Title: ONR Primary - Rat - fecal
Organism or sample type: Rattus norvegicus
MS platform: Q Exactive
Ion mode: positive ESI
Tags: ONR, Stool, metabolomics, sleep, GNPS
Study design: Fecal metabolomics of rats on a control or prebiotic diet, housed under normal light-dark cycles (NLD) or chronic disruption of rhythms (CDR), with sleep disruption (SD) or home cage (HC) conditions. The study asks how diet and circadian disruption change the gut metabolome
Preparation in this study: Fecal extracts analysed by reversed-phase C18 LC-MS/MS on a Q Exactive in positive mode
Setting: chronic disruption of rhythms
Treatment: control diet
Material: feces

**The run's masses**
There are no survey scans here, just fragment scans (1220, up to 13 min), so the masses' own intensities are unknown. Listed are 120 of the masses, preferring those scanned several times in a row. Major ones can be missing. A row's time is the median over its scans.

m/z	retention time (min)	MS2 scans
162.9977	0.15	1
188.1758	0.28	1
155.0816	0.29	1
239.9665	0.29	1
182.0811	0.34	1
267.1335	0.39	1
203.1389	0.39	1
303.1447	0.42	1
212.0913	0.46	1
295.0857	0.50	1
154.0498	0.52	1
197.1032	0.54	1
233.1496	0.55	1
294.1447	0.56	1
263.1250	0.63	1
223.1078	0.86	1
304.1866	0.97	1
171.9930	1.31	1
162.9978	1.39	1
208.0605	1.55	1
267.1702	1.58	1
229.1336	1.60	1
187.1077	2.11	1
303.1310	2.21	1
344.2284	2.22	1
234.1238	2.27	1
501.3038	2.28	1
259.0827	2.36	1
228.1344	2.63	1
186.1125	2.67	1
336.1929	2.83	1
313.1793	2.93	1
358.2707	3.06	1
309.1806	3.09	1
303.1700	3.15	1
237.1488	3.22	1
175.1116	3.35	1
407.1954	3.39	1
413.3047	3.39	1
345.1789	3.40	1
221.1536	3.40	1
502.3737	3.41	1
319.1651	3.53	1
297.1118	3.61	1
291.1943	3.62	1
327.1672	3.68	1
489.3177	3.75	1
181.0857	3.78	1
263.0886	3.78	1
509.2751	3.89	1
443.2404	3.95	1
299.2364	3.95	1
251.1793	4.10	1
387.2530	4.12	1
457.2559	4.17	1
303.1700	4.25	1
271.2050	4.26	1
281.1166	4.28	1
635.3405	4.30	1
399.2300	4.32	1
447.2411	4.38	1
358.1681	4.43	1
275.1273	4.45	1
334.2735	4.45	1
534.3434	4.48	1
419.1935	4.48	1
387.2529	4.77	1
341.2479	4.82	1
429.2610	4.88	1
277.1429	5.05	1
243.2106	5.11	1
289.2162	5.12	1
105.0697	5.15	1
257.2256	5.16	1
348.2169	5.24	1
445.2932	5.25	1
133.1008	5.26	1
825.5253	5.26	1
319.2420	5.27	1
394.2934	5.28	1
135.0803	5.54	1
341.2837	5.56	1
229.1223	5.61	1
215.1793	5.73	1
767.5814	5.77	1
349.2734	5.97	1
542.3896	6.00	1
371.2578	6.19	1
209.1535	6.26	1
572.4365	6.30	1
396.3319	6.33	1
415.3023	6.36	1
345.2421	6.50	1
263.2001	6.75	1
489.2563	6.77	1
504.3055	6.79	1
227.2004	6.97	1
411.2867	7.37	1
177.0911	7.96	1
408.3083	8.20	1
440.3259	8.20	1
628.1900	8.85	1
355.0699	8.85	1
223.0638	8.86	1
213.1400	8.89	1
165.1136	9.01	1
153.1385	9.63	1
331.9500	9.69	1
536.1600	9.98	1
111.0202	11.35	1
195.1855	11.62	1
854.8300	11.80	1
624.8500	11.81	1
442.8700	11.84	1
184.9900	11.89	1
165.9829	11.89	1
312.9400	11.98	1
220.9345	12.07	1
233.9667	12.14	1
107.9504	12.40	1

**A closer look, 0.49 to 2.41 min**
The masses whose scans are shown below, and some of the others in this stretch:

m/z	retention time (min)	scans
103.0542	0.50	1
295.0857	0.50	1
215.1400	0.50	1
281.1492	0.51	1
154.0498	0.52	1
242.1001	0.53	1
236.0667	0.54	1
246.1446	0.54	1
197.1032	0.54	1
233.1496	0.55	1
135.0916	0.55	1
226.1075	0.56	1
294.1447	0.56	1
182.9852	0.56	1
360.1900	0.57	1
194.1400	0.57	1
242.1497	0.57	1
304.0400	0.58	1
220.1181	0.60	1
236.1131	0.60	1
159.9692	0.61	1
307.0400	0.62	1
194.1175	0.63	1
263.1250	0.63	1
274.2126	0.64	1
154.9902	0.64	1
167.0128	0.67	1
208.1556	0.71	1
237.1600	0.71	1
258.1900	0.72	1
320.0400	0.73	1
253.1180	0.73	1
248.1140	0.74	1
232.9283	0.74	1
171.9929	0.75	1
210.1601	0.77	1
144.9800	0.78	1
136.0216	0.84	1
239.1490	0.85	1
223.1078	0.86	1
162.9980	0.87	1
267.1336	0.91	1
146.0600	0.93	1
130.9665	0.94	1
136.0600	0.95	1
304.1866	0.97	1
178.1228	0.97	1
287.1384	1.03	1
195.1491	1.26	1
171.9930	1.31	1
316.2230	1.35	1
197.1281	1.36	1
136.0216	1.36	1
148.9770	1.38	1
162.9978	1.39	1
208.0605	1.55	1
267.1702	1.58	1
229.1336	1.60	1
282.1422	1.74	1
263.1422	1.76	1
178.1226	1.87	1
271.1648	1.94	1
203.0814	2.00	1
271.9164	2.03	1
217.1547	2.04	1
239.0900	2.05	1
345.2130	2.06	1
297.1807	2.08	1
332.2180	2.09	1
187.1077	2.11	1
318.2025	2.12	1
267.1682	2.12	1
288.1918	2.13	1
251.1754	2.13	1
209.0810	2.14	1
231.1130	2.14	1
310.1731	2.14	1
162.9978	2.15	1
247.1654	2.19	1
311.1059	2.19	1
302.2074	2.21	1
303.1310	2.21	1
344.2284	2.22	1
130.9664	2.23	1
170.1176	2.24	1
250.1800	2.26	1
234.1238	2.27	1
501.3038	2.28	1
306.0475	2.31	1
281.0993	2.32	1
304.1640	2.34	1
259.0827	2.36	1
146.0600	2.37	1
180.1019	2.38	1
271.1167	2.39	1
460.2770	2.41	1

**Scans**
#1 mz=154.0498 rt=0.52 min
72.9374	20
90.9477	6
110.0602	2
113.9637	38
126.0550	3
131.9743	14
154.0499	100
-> Likely inorganic or metal-containing ion. (p = 0.80)

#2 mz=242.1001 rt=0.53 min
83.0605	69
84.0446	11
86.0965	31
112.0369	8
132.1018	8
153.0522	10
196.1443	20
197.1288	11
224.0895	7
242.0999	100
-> The ion is C9H17NNaO5+.

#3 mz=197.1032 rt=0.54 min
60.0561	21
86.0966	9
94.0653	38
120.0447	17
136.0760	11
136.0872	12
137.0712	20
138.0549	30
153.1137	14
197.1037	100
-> Best ion formula, uncertain: C8H13N4O2+. (p = 0.75).
Peak formulas, by exact mass:
- 197.1037: precursor
- 153.1137: C7H13N4+ (CO2 lost)
- 138.0549: C7H8NO2+ (CH5N3 lost)
- 137.0712: C7H9N2O+ (CH4N2O lost)
- 136.0872: C7H10N3+ (CH3NO2 lost)
- 120.0447: C7H6NO+ (CH7N3O lost)
- 94.0653: C6H8N+
- 86.0966: C5H12N+

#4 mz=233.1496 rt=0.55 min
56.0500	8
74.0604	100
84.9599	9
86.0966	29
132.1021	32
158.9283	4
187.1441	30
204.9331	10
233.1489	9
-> Likely formula C10H20N2O4 ([M+H]+, ion C10H21N2O4+). (p = 0.97). Class: Carboxylic acids and derivatives.
Peak formulas, by exact mass:
- 233.1489: precursor
- 187.1441: C9H19N2O2+ (CH2O2 lost)
- 132.1021: C6H14NO2+
- 86.0966: C5H12N+
- 74.0604: C3H8NO+
- 56.0500: C3H6N+

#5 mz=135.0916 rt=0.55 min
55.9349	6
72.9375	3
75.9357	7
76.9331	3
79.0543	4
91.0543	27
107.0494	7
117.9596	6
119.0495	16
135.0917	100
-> The ion is C8H11N2+.

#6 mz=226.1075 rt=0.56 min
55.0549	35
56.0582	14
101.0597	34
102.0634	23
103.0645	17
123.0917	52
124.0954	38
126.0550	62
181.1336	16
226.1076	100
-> Best ion formula, uncertain: C11H16NO4+. A better scan would help confirm this.

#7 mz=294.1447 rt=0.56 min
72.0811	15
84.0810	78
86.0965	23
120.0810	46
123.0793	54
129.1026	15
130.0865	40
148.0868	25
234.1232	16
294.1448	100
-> Best ion formula, uncertain: C14H20N3O4+. This ion alone may not settle the call. (p = 0.66).
Peak formulas, by exact mass:
- 294.1448: precursor
- 234.1232: C12H16N3O2+ (C2H4O2 lost)
- 148.0868: C8H10N3+
- 130.0865: C6H12NO2+
- 129.1026: C6H13N2O+
- 123.0793: C6H9N3+•
- 120.0810: C8H10N+
- 86.0965: C5H12N+
- 84.0810: C5H10N+
- 72.0811: C4H10N+

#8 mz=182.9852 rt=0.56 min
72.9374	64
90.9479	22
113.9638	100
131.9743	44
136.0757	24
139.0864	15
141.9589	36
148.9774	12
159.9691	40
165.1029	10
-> Probably not a sample metabolite as such: iron adduct ion, FeC5H7N2O2+. (p = 0.94)

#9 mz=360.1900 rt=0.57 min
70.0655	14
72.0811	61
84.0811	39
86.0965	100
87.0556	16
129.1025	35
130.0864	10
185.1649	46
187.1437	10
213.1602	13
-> Small ions: 130.0864 C6H12NO2+, 129.1025 C6H13N2O+, 87.0556 C3H7N2O+, 86.0965 C5H12N+, 84.0811 C5H10N+, 72.0811 C4H10N+, 70.0655 C4H8N+. Commonly read as 86.0965 (leucine or isoleucine immonium), 84.0811 (lysine or pipecolate immonium), though other structures fit. No confident formula. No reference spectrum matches.

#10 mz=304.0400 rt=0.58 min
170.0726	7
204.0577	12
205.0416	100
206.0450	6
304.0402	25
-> Probably not a sample metabolite as such: calcium adduct ion, CaC17H12O3+. (p = 0.53)

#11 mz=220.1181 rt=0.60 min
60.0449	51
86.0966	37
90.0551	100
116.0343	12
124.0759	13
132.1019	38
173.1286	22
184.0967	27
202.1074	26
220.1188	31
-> [M+H]+ of C9H17NO5. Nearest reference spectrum pantothenic acid, CC(C)(CO)C(O)C(=O)NCCC(=O)O; the fit is partial, so an isomer is as likely. (Organic oxygen compounds > Organooxygen compounds).
Peak formulas, by exact mass:
- 220.1188: precursor
- 202.1074: C9H16NO4+ (H2O lost)
- 184.0967: C9H14NO3+ (2 H2O lost)
- 124.0759: C7H10NO+
- 116.0343: C4H6NO3+
- 90.0551: C3H8NO2+
- 86.0966: C5H12N+

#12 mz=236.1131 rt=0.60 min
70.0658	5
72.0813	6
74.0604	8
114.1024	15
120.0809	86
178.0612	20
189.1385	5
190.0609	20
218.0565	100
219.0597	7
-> Best ion formula, uncertain: C9H18NO6+. A better scan would help confirm this.

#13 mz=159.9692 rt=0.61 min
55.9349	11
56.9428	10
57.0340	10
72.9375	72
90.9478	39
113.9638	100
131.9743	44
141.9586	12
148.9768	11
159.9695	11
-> Likely inorganic or metal-containing ion. (p = 0.80)

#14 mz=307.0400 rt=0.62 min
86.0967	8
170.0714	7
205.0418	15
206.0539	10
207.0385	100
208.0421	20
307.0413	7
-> Small ions: 86.0967 C5H12N+. No confident formula. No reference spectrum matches.

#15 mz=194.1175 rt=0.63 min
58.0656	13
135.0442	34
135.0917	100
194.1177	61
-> Best ion formula, uncertain: C11H16NO2+.

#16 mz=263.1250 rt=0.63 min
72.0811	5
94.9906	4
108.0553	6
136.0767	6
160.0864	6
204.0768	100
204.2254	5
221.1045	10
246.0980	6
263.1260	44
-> Small ions: 160.0864 C9H10N3+, 108.0553 C5H6N3+, 72.0811 C4H10N+. Formula candidates: C11H15N6O2+ 0.29. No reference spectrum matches.

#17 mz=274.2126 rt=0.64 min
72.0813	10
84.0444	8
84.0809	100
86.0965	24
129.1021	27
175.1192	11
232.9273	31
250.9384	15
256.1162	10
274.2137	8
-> Likely formula C13H27N3O3 ([M+H]+, ion C13H28N3O3+). (p = 0.86). Class: Carboxylic acids and derivatives.
Peak formulas, by exact mass:
- 274.2137: precursor
- 129.1021: C6H13N2O+
- 86.0965: C5H12N+
- 84.0809: C5H10N+
- 84.0444: C4H6NO+
- 72.0813: C4H10N+

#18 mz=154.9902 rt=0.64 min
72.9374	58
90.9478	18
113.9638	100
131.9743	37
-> Likely inorganic or metal-containing ion. (p = 0.80)

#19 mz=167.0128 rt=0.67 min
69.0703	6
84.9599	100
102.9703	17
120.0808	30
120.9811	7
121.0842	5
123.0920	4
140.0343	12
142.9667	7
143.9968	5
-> Probably not a sample metabolite as such: calcium adduct ion, CaC5H7N2O2+. (p = 0.86)

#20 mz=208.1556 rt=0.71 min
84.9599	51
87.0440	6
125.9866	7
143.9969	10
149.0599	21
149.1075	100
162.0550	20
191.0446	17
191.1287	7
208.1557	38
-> Best ion formula, uncertain: C10H18N5+. This spectrum alone may not be enough to confirm it.

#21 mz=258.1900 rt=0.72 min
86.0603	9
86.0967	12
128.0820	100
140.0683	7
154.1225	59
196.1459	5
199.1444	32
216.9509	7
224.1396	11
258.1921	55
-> Small ions: 86.0967 C5H12N+, 86.0603 C4H8NO+. No confident formula. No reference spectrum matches.

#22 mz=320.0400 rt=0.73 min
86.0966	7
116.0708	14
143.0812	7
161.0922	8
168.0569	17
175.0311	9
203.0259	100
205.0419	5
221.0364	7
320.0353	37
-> Small ions: 143.0812 C6H11N2O2+, 116.0708 C5H10NO2+, 86.0966 C5H12N+. No confident formula. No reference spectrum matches.

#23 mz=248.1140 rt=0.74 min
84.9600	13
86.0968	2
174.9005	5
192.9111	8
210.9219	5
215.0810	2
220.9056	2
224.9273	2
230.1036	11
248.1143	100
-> Precursor loses H2O to 230.1036. Small ions: 86.0968 C5H12N+. No confident formula. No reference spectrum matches.

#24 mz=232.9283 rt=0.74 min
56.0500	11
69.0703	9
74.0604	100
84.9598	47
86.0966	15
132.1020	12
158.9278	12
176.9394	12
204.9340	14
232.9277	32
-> Likely inorganic or metal-containing ion. (p = 0.80)

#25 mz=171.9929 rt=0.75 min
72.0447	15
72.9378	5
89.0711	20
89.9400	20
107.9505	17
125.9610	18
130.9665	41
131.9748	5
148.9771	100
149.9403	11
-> Likely inorganic or metal-containing ion. (p = 0.80)

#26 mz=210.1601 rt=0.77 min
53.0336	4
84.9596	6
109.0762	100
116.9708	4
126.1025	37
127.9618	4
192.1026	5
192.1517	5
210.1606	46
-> Likely formula C11H19N3O ([M+H]+, ion C11H20N3O+). (p = 0.99). Class: Fatty Acyls.
Peak formulas, by exact mass:
- 210.1606: precursor
- 126.1025: C6H12N3+ (C5H8O lost)
- 109.0762: C6H9N2+

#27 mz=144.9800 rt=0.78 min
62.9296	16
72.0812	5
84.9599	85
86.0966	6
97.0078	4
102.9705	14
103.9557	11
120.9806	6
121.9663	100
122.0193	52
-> Likely inorganic or metal-containing ion. (p = 0.80)

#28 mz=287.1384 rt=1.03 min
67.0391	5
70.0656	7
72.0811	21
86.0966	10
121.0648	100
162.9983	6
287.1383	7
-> Likely formula C16H18N2O3 ([M+H]+, ion C16H19N2O3+). (p = 0.84).
Peak formulas, by exact mass:
- 287.1383: precursor
- 121.0648: C8H9O+
- 86.0966: C5H12N+
- 72.0811: C4H10N+
- 70.0656: C4H8N+

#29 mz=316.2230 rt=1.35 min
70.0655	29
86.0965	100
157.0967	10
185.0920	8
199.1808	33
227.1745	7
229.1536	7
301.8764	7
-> Likely formula C15H29N3O4 ([M+H]+, ion C15H30N3O4+). A better scan would help confirm this. (p = 0.87).
Peak formulas, by exact mass:
- 199.1808: C11H23N2O+
- 185.0920: C8H13N2O3+
- 157.0967: C7H13N2O2+
- 86.0965: C5H12N+
- 70.0655: C4H8N+

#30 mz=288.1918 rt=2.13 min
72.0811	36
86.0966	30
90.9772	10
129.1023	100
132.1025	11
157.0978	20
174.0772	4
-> Likely formula C13H25N3O4 ([M+H]+, ion C13H26N3O4+). (p = 0.99). Class: Carboxylic acids and derivatives.
Possible structures for C13H25N3O4 [M+H]+ (probability):
- 0.32 Gly-Val-Leu, CC(C)CC(NC(=O)C(NC(=O)CN)C(C)C)C(=O)O
- 0.07 Gly-Val-Ile, CCC(C)C(NC(=O)C(NC(=O)CN)C(C)C)C(=O)O
- 0.61 something else
Peak formulas, by exact mass:
- 174.0772: C7H12NO4+
- 157.0978: C7H13N2O2+
- 132.1025: C6H14NO2+
- 129.1023: C6H13N2O+
- 86.0966: C5H12N+
- 72.0811: C4H10N+

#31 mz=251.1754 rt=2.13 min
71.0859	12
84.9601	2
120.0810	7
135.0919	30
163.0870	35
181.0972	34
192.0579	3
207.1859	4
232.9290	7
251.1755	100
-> Likely formula C14H22N2O2 ([M+H]+, ion C14H23N2O2+). (p = 0.91). Class: Benzene and substituted derivatives.
Peak formulas, by exact mass:
- 251.1755: precursor
- 207.1859: C13H23N2+ (CO2 lost)
- 181.0972: C9H13N2O2+ (C5H10 lost)
- 163.0870: C9H11N2O+ (C5H12O lost)
- 135.0919: C8H11N2+
- 120.0810: C8H10N+
- 71.0859: C5H11+

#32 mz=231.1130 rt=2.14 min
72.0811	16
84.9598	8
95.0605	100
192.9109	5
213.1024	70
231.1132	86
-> Likely formula C13H14N2O2 ([M+H]+, ion C13H15N2O2+). (p = 0.72).
Peak formulas, by exact mass:
- 231.1132: precursor
- 213.1024: C13H13N2O+ (H2O lost)
- 95.0605: C5H7N2+
- 72.0811: C4H10N+

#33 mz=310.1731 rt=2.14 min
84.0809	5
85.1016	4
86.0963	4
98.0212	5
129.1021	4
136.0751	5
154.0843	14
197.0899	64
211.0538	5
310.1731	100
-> Appears at about the same time as scan 30, and the two masses fit one molecule, C13H25N3O4, as [M+H]+ there and [M+Na]+ here. The ion is then C13H25N3NaO4+.
Peak formulas, by exact mass:
- 310.1731: precursor
- 197.0899: C7H14N2NaO3+
- 154.0843: C6H13NNaO2+
- 136.0751: C8H10NO+
- 129.1021: C6H13N2O+
- 98.0212: C2H5NNaO2+
- 86.0963: C5H12N+
- 85.1016: C6H13+
- 84.0809: C5H10N+

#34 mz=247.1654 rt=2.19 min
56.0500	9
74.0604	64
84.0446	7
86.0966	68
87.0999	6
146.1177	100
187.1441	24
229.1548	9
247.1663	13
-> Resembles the [M+H]+ spectrum of Thr-Ile (CCC(C)C(NC(=O)C(N)C(C)O)C(=O)O, m/z 233.1496); the precursor differs by +CH2. Likely C11H22N2O4, observed as [M+H]+. Reads as one more CH2 (methylated form or homolog). The scaffold is a hypothesis.
Peak formulas, by exact mass:
- 247.1663: precursor
- 229.1548: C11H21N2O3+ (H2O lost)
- 187.1441: C9H19N2O2+ (C2H4O2 lost)
- 146.1177: C7H16NO2+
- 86.0966: C5H12N+
- 84.0446: C4H6NO+
- 74.0604: C3H8NO+
- 56.0500: C3H6N+

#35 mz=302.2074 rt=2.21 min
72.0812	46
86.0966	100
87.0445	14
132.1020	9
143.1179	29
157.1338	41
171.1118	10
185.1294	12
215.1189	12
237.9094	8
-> Likely formula C14H27N3O4 ([M+H]+, ion C14H28N3O4+). (p = 0.96).
Peak formulas, by exact mass:
- 185.1294: C9H17N2O2+
- 157.1338: C8H17N2O+
- 143.1179: C7H15N2O+
- 132.1020: C6H14NO2+
- 87.0445: C4H7O2+
- 86.0966: C5H12N+
- 72.0812: C4H10N+

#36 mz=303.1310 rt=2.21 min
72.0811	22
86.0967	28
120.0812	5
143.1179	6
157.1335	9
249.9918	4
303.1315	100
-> [M+Na]+ of C14H20N2O4: Tyrosyl-Valine, CC(C)C(NC(=O)C(N)Cc1ccc(O)cc1)C(=O)O, or an isomer much like it. (p = 0.91). Class: Carboxylic acids and derivatives. This ion alone may not settle the call.
Peak formulas, by exact mass:
- 303.1315: precursor
- 157.1335: C8H17N2O+
- 143.1179: C7H15N2O+
- 120.0812: C8H10N+
- 86.0967: C5H12N+
- 72.0811: C4H10N+

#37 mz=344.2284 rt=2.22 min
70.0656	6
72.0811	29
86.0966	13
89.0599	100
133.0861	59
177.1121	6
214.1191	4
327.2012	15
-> The ion is C14H34NO8+. (p = 1.00). Class: Organooxygen compounds.
Peak formulas, by exact mass:
- 327.2012: C14H31O8+ (NH3 lost)
- 177.1121: C8H17O4+
- 133.0861: C6H13O3+
- 89.0599: C4H9O2+

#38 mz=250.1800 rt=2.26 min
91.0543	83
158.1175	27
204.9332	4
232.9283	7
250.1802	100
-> Likely formula C15H24NO2 ([M]+, ion C15H24NO2+). (p = 0.92).
Possible structures for C15H24NO2 [M]+ (probability):
- 0.17 C[N+](C)(CCCCCC(=O)O)Cc1ccccc1 (in silico)
- 0.83 something else
Peak formulas, by exact mass:
- 250.1802: precursor
- 158.1175: C8H16NO2+ (C7H8 lost)
- 91.0543: C7H7+

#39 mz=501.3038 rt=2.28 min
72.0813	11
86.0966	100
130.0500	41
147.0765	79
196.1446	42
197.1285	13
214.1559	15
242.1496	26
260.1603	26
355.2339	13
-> Likely formula C22H40N6O7 ([M+H]+, ion C22H41N6O7+). (p = 0.98). Class: Polypeptides.
Possible structures for C22H40N6O7 [M+H]+ (probability):
- 0.11 CC(C)CC(NC(=O)C(N)CCC(N)=O)C(=O)NC(CC(C)C)C(=O)NC(CCC(N)=O)C(=O)O (in silico)
- 0.04 CCC(C)C(NC(=O)C(N)CCC(N)=O)C(=O)NC(CC(C)C)C(=O)NC(CCC(N)=O)C(=O)O (in silico)
- 0.85 something else
Peak formulas, by exact mass:
- 355.2339: C17H31N4O4+
- 260.1603: C11H22N3O4+
- 242.1496: C11H20N3O3+
- 214.1559: C10H20N3O2+
- 197.1285: C10H17N2O2+
- 196.1446: C10H18N3O+
- 147.0765: C5H11N2O3+
- 130.0500: C5H8NO3+
- 86.0966: C5H12N+
- 72.0813: C4H10N+

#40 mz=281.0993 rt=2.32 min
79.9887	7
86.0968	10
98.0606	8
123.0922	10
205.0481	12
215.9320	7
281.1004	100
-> Best ion formula, uncertain: C10H21N2O3S2+. A better scan would help confirm this. (p = 0.52).
Possible structures for C10H20N2O3S2 [M+H]+ (probability):
- 0.34 H-met-met-oh, CSCCC(N)C(=O)NC(CCSC)C(=O)O
- 0.66 something else
Peak formulas, by exact mass:
- 281.1004: precursor
- 123.0922: C7H11N2+
- 98.0606: C5H8NO+
- 86.0968: C5H12N+
- 79.9887: C4O2+•

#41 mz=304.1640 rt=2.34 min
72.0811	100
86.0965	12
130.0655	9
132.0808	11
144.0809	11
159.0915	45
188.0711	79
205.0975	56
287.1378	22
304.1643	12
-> Tentative: Val-trp (C16H21N3O3, [M+H]+), CC(C)C(N)C(=O)NC(Cc1c[nH]c2ccccc12)C(=O)O, or a close isomer. (Organic acids and derivatives > Carboxylic acids and derivatives).
Peak formulas, by exact mass:
- 304.1643: precursor
- 205.0975: C11H13N2O2+ (C5H9NO lost)
- 188.0711: C11H10NO2+
- 159.0915: C10H11N2+
- 144.0809: C10H10N+
- 132.0808: C9H10N+
- 130.0655: C9H8N+
- 86.0965: C5H12N+
- 72.0811: C4H10N+

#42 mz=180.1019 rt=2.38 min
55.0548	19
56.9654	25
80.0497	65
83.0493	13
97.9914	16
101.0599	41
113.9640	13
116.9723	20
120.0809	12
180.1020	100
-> The ion is C10H14NO2+. May be an in-source fragment. (p = 1.00).
Peak formulas, by exact mass:
- 180.1020: precursor
- 120.0809: C8H10N+ (C2H4O2 lost)
- 101.0599: C5H9O2+ (C5H5N lost)
- 83.0493: C5H7O+ (C5H7NO lost)
- 80.0497: C5H6N+
- 55.0548: C4H7+

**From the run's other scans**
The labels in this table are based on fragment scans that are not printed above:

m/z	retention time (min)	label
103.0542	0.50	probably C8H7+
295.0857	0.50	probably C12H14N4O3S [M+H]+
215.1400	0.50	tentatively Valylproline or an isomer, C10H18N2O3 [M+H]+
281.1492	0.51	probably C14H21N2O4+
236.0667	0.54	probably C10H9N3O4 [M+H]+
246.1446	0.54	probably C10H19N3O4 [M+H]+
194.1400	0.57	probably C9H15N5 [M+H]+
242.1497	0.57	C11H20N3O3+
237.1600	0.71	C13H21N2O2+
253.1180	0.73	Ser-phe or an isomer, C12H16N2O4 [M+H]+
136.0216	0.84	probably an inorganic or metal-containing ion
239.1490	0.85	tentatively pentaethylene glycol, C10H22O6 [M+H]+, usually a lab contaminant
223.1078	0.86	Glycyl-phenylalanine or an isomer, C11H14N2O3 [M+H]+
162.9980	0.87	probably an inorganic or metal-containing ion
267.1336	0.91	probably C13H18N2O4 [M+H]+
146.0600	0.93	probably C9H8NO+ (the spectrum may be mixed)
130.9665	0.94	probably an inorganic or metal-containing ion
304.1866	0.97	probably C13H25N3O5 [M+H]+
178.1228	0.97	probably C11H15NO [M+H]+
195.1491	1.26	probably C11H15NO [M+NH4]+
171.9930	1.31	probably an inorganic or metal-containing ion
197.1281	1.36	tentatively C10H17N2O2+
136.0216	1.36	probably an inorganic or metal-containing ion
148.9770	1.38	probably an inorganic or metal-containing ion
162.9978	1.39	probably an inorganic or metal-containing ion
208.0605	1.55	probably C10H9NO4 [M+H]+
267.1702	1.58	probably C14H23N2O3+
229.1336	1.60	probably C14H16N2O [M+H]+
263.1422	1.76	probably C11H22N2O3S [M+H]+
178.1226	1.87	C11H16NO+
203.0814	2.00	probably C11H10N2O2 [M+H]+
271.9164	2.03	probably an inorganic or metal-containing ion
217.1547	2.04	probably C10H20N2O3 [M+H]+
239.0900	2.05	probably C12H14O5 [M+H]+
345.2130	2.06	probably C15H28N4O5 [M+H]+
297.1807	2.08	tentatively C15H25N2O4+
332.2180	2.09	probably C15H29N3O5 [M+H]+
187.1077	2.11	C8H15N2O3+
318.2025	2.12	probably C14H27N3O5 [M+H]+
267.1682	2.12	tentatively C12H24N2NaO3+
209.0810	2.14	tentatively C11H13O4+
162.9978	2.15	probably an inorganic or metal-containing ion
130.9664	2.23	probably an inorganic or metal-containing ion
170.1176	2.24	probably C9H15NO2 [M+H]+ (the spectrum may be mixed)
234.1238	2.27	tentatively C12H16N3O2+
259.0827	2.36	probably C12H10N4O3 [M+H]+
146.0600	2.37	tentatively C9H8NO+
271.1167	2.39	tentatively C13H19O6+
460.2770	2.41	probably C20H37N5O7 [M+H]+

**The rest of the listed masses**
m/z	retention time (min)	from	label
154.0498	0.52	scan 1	probably an inorganic or metal-containing ion
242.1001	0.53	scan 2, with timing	probably [M+Na]+ of the molecule that gives 220.1181 (tentatively pantothenic acid or an isomer)
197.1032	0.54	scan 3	tentatively C8H13N4O2+
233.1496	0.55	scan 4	probably C10H20N2O4 [M+H]+
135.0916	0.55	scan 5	probably C8H11N2+
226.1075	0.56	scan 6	tentatively C11H16NO4+
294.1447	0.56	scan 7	tentatively C14H20N3O4+
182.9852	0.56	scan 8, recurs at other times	probably an iron adduct ion (perhaps background, or a peak's tail)
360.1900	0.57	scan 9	not assigned
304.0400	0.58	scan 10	probably a calcium adduct ion
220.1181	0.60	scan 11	tentatively pantothenic acid or an isomer, C9H17NO5 [M+H]+
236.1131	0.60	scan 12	tentatively C9H18NO6+
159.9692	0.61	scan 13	probably an inorganic or metal-containing ion
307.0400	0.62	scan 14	not assigned
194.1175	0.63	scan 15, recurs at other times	tentatively C11H16NO2+ (perhaps background, or a peak's tail)
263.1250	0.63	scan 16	not assigned
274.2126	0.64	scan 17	probably C13H27N3O3 [M+H]+
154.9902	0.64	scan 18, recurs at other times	probably an inorganic or metal-containing ion (perhaps background, or a peak's tail)
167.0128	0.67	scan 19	probably a calcium adduct ion
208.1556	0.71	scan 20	tentatively C10H18N5+
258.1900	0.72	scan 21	not assigned
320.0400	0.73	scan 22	not assigned
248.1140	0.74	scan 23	not assigned
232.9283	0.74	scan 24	probably an inorganic or metal-containing ion
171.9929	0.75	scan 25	probably an inorganic or metal-containing ion
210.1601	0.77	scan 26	probably C11H19N3O [M+H]+
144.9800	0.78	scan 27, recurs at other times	probably an inorganic or metal-containing ion (perhaps background, or a peak's tail)
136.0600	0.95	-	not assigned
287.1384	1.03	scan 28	probably C16H18N2O3 [M+H]+
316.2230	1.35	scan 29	probably C15H29N3O4 [M+H]+
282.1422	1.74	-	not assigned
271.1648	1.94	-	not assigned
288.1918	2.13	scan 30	probably C13H25N3O4 [M+H]+
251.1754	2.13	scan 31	probably C14H22N2O2 [M+H]+
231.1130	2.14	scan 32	probably C13H14N2O2 [M+H]+
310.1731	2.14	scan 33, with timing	probably [M+Na]+ of the molecule that gives 288.1918 (C13H25N3O4)
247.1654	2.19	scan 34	probably C11H22N2O4 [M+H]+
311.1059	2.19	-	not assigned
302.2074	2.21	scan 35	probably C14H27N3O4 [M+H]+
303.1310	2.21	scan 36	likely Tyrosyl-Valine or an isomer, C14H20N2O4 [M+Na]+
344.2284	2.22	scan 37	C14H34NO8+
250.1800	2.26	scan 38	probably C15H24NO2 [M]+
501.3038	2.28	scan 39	probably C22H40N6O7 [M+H]+
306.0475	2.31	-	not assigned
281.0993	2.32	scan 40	tentatively C10H21N2O3S2+
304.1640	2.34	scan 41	tentatively Val-trp or an isomer, C16H21N3O3 [M+H]+
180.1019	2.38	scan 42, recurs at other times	C10H14NO2+ (perhaps background, or a peak's tail)

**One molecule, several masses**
- At 0.60 min, 2 masses probably come from one molecule, tentatively pantothenic acid or an isomer (C9H17NO5): 220.1181 [M+H]+ and 242.1001 [M+Na]+.
- At 2.13 min, 2 masses probably come from one molecule, C13H25N3O4: 288.1918 [M+H]+ and 310.1731 [M+Na]+.